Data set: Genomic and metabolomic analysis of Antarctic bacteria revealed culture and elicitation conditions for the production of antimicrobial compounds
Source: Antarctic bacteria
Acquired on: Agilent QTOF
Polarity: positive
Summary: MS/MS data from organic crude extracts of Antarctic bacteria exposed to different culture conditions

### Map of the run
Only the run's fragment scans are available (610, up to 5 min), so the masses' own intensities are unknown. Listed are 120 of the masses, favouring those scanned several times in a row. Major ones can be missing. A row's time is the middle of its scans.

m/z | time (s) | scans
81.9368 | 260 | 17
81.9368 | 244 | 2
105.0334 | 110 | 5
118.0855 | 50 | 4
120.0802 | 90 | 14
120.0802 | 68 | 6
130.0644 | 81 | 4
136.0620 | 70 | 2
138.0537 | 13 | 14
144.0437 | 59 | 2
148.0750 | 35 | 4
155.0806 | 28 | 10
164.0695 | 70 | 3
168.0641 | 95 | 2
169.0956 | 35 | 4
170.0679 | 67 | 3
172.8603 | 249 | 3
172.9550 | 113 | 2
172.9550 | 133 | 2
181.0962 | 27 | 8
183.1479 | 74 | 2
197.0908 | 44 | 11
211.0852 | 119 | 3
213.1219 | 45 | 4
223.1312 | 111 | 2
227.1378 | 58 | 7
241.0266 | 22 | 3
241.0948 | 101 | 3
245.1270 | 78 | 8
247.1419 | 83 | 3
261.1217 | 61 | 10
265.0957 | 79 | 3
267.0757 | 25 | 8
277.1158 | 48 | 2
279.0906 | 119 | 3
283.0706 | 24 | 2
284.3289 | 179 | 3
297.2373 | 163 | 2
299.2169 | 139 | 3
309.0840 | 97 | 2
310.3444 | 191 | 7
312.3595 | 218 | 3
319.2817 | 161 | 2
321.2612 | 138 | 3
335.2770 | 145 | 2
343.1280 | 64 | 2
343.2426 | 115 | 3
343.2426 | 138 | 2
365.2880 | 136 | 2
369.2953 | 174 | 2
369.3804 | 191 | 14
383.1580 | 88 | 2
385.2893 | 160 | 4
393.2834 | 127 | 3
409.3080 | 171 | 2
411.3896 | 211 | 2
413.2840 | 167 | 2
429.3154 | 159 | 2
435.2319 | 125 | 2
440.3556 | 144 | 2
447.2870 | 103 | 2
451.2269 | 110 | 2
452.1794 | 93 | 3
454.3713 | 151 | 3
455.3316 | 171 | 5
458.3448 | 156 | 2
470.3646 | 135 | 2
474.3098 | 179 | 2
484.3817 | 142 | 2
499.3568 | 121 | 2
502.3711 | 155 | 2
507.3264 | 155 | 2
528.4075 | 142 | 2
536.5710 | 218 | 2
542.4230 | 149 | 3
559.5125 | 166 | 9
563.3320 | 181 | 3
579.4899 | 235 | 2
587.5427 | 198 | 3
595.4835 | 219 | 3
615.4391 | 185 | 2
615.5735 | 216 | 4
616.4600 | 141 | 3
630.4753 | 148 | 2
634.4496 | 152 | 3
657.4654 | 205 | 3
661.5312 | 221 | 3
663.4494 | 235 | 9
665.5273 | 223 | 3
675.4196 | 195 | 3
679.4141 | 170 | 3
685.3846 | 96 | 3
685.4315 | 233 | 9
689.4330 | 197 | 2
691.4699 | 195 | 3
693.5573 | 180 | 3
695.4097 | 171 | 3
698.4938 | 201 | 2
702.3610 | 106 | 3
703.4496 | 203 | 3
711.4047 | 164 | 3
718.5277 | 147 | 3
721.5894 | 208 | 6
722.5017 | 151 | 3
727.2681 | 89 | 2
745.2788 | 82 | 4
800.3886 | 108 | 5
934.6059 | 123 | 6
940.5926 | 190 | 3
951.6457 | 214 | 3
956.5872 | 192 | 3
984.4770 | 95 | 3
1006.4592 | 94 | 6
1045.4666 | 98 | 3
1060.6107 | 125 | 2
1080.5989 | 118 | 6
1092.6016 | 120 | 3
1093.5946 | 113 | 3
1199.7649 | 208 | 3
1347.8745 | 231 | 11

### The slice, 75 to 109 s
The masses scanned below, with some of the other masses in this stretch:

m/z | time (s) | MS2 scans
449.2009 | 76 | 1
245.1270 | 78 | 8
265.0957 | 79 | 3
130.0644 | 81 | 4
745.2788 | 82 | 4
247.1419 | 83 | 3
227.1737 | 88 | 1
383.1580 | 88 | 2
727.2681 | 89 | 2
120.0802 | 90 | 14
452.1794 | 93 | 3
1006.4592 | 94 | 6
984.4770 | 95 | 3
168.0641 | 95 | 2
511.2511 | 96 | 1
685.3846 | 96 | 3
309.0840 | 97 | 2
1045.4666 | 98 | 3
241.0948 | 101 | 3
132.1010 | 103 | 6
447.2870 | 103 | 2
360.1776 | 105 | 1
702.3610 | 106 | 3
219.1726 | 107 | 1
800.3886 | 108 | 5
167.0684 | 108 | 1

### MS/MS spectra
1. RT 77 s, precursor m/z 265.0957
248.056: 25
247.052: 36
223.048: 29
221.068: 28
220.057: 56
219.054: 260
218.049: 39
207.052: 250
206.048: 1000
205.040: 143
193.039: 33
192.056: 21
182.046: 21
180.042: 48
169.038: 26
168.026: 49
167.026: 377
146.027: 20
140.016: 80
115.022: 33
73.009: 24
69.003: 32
[M+H]+ of C16H12N2O2; best candidate, uncertain: Perlolyrine, OCc1ccc(-c2nccc3c2[nH]c2ccccc23)o1. A better scan would help confirm this. Confidence 0.68.
Ranked candidates for C16H12N2O2 [M+H]+: Perlolyrine, OCc1ccc(-c2nccc3c2[nH]c2ccccc23)o1 (0.68); other (0.32)

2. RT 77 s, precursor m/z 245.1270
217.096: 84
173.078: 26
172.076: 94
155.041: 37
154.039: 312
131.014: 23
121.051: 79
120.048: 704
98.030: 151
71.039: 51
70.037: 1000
Ion formula probably C14H17N2O2+. A better scan would help confirm this. Some main peaks are unassigned, so the spectrum may be mixed.

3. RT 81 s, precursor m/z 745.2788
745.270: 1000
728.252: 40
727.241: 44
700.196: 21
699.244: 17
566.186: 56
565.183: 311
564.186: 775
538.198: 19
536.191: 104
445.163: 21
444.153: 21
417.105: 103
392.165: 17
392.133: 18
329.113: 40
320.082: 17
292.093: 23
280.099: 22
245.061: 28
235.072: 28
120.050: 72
Tentative formulas, best first: C36H45N2O15+, score 0.25.

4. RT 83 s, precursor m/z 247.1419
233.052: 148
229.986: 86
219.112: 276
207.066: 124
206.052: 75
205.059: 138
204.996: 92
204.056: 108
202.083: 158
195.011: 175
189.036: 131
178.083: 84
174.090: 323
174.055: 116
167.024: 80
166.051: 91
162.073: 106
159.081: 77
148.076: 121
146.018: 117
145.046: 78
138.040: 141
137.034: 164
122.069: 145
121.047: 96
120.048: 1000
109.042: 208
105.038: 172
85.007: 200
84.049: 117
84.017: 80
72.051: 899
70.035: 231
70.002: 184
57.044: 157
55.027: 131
Ion formula probably C14H19N2O2+. A better scan would help confirm this. Some main peaks are unassigned, so the spectrum may be mixed.

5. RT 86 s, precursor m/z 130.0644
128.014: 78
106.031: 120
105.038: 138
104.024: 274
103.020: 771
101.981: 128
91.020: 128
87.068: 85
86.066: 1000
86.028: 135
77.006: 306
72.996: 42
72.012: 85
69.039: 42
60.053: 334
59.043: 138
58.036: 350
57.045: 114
Ion formula probably C9H8N+. A better scan would help confirm this.

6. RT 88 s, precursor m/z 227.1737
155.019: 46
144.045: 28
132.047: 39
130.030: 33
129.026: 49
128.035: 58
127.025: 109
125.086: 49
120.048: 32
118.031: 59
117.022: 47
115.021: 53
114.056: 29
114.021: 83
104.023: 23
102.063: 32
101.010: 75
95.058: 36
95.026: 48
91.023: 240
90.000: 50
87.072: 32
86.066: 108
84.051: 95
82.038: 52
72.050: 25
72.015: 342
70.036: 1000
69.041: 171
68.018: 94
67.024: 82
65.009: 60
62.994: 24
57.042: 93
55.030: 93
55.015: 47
Ion formula probably C12H23N2O2+. A better scan would help confirm this. Some main peaks are unassigned, so the spectrum may be mixed.

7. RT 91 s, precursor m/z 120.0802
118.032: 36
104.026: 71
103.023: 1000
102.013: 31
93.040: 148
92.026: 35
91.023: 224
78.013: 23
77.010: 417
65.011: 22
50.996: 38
Ion formula probably C8H10N+. Some main peaks are unassigned, so the spectrum may be mixed.

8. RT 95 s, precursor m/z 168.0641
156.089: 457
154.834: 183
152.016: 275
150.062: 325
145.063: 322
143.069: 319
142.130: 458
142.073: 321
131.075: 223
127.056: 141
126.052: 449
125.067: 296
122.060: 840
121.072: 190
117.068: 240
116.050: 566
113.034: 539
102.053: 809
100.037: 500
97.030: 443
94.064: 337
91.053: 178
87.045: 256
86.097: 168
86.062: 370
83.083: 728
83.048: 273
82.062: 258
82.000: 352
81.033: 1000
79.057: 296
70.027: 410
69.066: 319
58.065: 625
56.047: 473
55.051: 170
Mass differences fit CH2O2 to 122.060, C2H2O3 to 94.064. Tentative formulas, best first: C8H10NO3+, score 0.52. Top candidate: [M+H]+ of C8H9NO3. If C8H10NO3+: assigned ions: 122.060 C7H8NO+, 102.053 C4H8NO2+, 94.064 C6H8N+, 91.053 C7H7+, 87.045 C4H7O2+, 83.048 C5H7O+, 81.033 C5H5O+.

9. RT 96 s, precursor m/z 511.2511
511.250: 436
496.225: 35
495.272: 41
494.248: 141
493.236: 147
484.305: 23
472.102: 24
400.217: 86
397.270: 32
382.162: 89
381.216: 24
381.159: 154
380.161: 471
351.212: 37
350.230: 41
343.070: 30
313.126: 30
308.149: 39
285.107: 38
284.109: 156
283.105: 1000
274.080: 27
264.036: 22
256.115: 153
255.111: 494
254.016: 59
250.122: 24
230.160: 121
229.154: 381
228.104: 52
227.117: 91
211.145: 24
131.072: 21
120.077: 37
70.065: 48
Likely formula C27H34N4O6 ([M+H]+, ion C27H35N4O6+). A better scan would help confirm this. Confidence 0.90.
Fragment ions: m/z 511.250 C27H35N4O6+ (precursor); m/z 382.162 C22H24NO5+; m/z 381.159 C25H21N2O2+; m/z 255.111 C15H15N2O2+; m/z 229.154 C11H21N2O3+; m/z 227.117 C14H15N2O+; m/z 70.065 C4H8N+

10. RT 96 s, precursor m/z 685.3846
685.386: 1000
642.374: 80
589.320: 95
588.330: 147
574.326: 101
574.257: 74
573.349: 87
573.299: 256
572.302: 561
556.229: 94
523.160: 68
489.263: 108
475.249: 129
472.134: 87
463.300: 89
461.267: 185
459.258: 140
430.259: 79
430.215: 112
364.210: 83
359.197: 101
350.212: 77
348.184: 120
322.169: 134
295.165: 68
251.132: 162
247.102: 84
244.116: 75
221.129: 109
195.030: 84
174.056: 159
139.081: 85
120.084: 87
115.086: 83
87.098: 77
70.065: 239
Small ions: 115.086 C5H11N2O+, 70.065 C4H8N+.

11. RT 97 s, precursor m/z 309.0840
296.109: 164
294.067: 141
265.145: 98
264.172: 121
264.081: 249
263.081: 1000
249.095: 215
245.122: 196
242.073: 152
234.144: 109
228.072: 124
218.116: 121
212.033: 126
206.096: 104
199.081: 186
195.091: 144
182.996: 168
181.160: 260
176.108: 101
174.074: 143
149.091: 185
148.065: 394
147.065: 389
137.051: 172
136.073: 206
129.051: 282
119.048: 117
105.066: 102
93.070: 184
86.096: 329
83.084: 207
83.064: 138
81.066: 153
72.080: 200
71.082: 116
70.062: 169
Ion formula probably C17H13N2O4+. A better scan would help confirm this.

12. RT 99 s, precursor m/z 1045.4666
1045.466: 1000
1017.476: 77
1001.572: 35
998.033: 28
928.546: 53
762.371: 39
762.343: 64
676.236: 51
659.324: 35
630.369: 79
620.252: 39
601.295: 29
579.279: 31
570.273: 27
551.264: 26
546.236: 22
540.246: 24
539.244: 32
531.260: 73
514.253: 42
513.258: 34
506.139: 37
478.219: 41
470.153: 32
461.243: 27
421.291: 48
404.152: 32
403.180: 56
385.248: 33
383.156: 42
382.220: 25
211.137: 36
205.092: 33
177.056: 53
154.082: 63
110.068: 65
Likely formula C23H38O13 ([2M+H]+, ion C46H77O26+). Confidence 0.83. Likely class: Carboxylic acids and derivatives. This ion alone may not settle the call.
Fragment ions: m/z 1045.466 C46H77O26+ (precursor); m/z 1017.476 C45H77O25+ loss of CO; m/z 659.324 C32H51O14+; m/z 461.243 C33H33O2+; m/z 403.180 C15H31O12+; m/z 385.248 C28H33O+; m/z 383.156 C15H27O11+

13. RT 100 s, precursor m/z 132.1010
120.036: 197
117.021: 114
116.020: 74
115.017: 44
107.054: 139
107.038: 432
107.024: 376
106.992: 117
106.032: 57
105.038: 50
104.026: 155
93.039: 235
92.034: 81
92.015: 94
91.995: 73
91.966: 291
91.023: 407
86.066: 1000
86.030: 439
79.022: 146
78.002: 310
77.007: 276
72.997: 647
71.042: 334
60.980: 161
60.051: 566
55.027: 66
Ion formula probably C6H14NO2+.

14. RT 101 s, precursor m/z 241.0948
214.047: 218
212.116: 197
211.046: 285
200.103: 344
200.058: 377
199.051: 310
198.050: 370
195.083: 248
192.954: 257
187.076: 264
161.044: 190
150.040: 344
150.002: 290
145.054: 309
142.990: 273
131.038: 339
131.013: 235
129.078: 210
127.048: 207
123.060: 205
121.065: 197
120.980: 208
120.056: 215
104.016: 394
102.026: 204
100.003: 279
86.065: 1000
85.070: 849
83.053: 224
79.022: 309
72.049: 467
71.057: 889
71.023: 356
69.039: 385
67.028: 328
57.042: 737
Ion formula probably C14H13N2O2+. A better scan would help confirm this. Some main peaks are unassigned, so the spectrum may be mixed.

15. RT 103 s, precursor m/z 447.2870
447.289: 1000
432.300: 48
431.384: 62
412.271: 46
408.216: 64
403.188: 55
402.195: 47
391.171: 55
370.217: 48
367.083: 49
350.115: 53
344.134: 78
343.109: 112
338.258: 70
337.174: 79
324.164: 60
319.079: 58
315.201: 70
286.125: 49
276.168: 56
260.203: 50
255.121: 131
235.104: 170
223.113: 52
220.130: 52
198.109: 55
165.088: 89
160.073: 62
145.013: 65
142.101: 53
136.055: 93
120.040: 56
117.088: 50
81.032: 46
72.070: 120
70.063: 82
Ion formula probably C21H44NaO8+. This ion alone may not settle the call.

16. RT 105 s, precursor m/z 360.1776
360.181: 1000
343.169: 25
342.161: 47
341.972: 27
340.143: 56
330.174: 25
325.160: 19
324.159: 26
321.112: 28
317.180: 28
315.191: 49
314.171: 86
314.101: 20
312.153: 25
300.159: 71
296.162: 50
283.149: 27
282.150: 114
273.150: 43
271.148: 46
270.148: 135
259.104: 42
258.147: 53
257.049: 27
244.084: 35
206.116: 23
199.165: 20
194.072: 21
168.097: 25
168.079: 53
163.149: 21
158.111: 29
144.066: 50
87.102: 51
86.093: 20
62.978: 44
Mass differences fit CH2O2 to 314.171, C2H4O2 to 300.159, CH2O2 + H2O to 296.162. Small ions: 163.149 C12H19+.

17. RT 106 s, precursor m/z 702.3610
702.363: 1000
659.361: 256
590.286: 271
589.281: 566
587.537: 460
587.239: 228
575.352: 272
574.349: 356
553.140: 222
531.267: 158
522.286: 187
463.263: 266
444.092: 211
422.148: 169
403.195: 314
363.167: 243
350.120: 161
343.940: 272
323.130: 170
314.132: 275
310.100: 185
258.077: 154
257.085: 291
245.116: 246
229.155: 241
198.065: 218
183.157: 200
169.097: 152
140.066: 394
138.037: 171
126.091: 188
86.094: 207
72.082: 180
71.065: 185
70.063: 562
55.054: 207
Mass differences fit HNCO to 659.361. Small ions: 72.082 C4H10N+, 55.054 C4H7+.

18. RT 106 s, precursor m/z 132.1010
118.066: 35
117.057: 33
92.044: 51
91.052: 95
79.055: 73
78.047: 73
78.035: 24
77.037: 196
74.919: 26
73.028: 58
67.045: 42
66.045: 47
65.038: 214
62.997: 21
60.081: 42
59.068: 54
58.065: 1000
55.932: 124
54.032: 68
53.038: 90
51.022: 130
The ion is C6H14NO2+. Confidence 1.00.
Fragment ions: m/z 79.055 C6H7+ loss of 2 H2O + NH3; m/z 73.028 C3H5O2+ loss of C3H9N; m/z 65.038 C5H5+; m/z 60.081 C3H10N+ loss of C3H4O2; m/z 58.065 C3H8N+ loss of C3H6O2; m/z 54.032 C3H4N+; m/z 53.038 C4H5+; m/z 51.022 C4H3+
Ranked candidates: Alanine betaine, CC(C(=O)[O-])[N+](C)(C)C as [M+H]+ (0.28); (2-methoxy-2-oxoethyl)-trimethylazanium, COC(=O)C[N+](C)(C)C as [M]+ (0.07); Beta-alanine betaine, C[N+](C)(C)CCC(=O)[O-] as [M+H]+ (0.04); (3-hydroxy-2-oxopropyl)-trimethylazanium, C[N+](C)(C)CC(=O)CO as [M]+ (0.04); other (0.57)

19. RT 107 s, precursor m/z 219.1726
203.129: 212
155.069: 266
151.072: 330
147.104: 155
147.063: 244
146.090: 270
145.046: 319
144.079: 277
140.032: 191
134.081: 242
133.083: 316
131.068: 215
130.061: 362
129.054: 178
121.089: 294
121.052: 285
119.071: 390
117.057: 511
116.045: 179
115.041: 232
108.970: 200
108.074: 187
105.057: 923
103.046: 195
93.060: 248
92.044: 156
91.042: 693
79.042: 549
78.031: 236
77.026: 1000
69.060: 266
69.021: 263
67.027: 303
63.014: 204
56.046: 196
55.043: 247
The ion is C15H23O+. A better scan would help confirm this. Some main peaks are unassigned, so the spectrum may be mixed.

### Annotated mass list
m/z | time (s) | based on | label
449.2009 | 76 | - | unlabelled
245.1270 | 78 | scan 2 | tentatively C14H17N2O2+ (the spectrum may be mixed)
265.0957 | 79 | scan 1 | tentatively Perlolyrine, C16H12N2O2 [M+H]+
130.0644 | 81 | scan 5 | tentatively C9H8N+
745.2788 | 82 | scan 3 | unlabelled
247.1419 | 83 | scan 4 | tentatively C14H19N2O2+ (the spectrum may be mixed)
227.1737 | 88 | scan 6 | tentatively C12H23N2O2+ (the spectrum may be mixed)
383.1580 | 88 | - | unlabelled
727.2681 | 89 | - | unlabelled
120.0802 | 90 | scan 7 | tentatively C8H10N+ (the spectrum may be mixed)
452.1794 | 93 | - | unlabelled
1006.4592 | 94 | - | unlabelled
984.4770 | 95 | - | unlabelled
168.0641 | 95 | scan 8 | unlabelled
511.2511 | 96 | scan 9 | probably C27H34N4O6 [M+H]+
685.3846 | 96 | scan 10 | unlabelled
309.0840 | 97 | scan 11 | tentatively C17H13N2O4+
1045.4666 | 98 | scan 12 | probably C23H38O13 [2M+H]+
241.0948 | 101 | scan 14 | tentatively C14H13N2O2+ (the spectrum may be mixed)
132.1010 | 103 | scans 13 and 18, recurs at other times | tentatively C6H14NO2+ (perhaps background, or a peak's tail)
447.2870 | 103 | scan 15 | tentatively C21H44NaO8+
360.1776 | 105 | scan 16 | unlabelled
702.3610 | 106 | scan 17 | unlabelled
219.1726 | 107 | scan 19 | probably C15H23O+ (the spectrum may be mixed)
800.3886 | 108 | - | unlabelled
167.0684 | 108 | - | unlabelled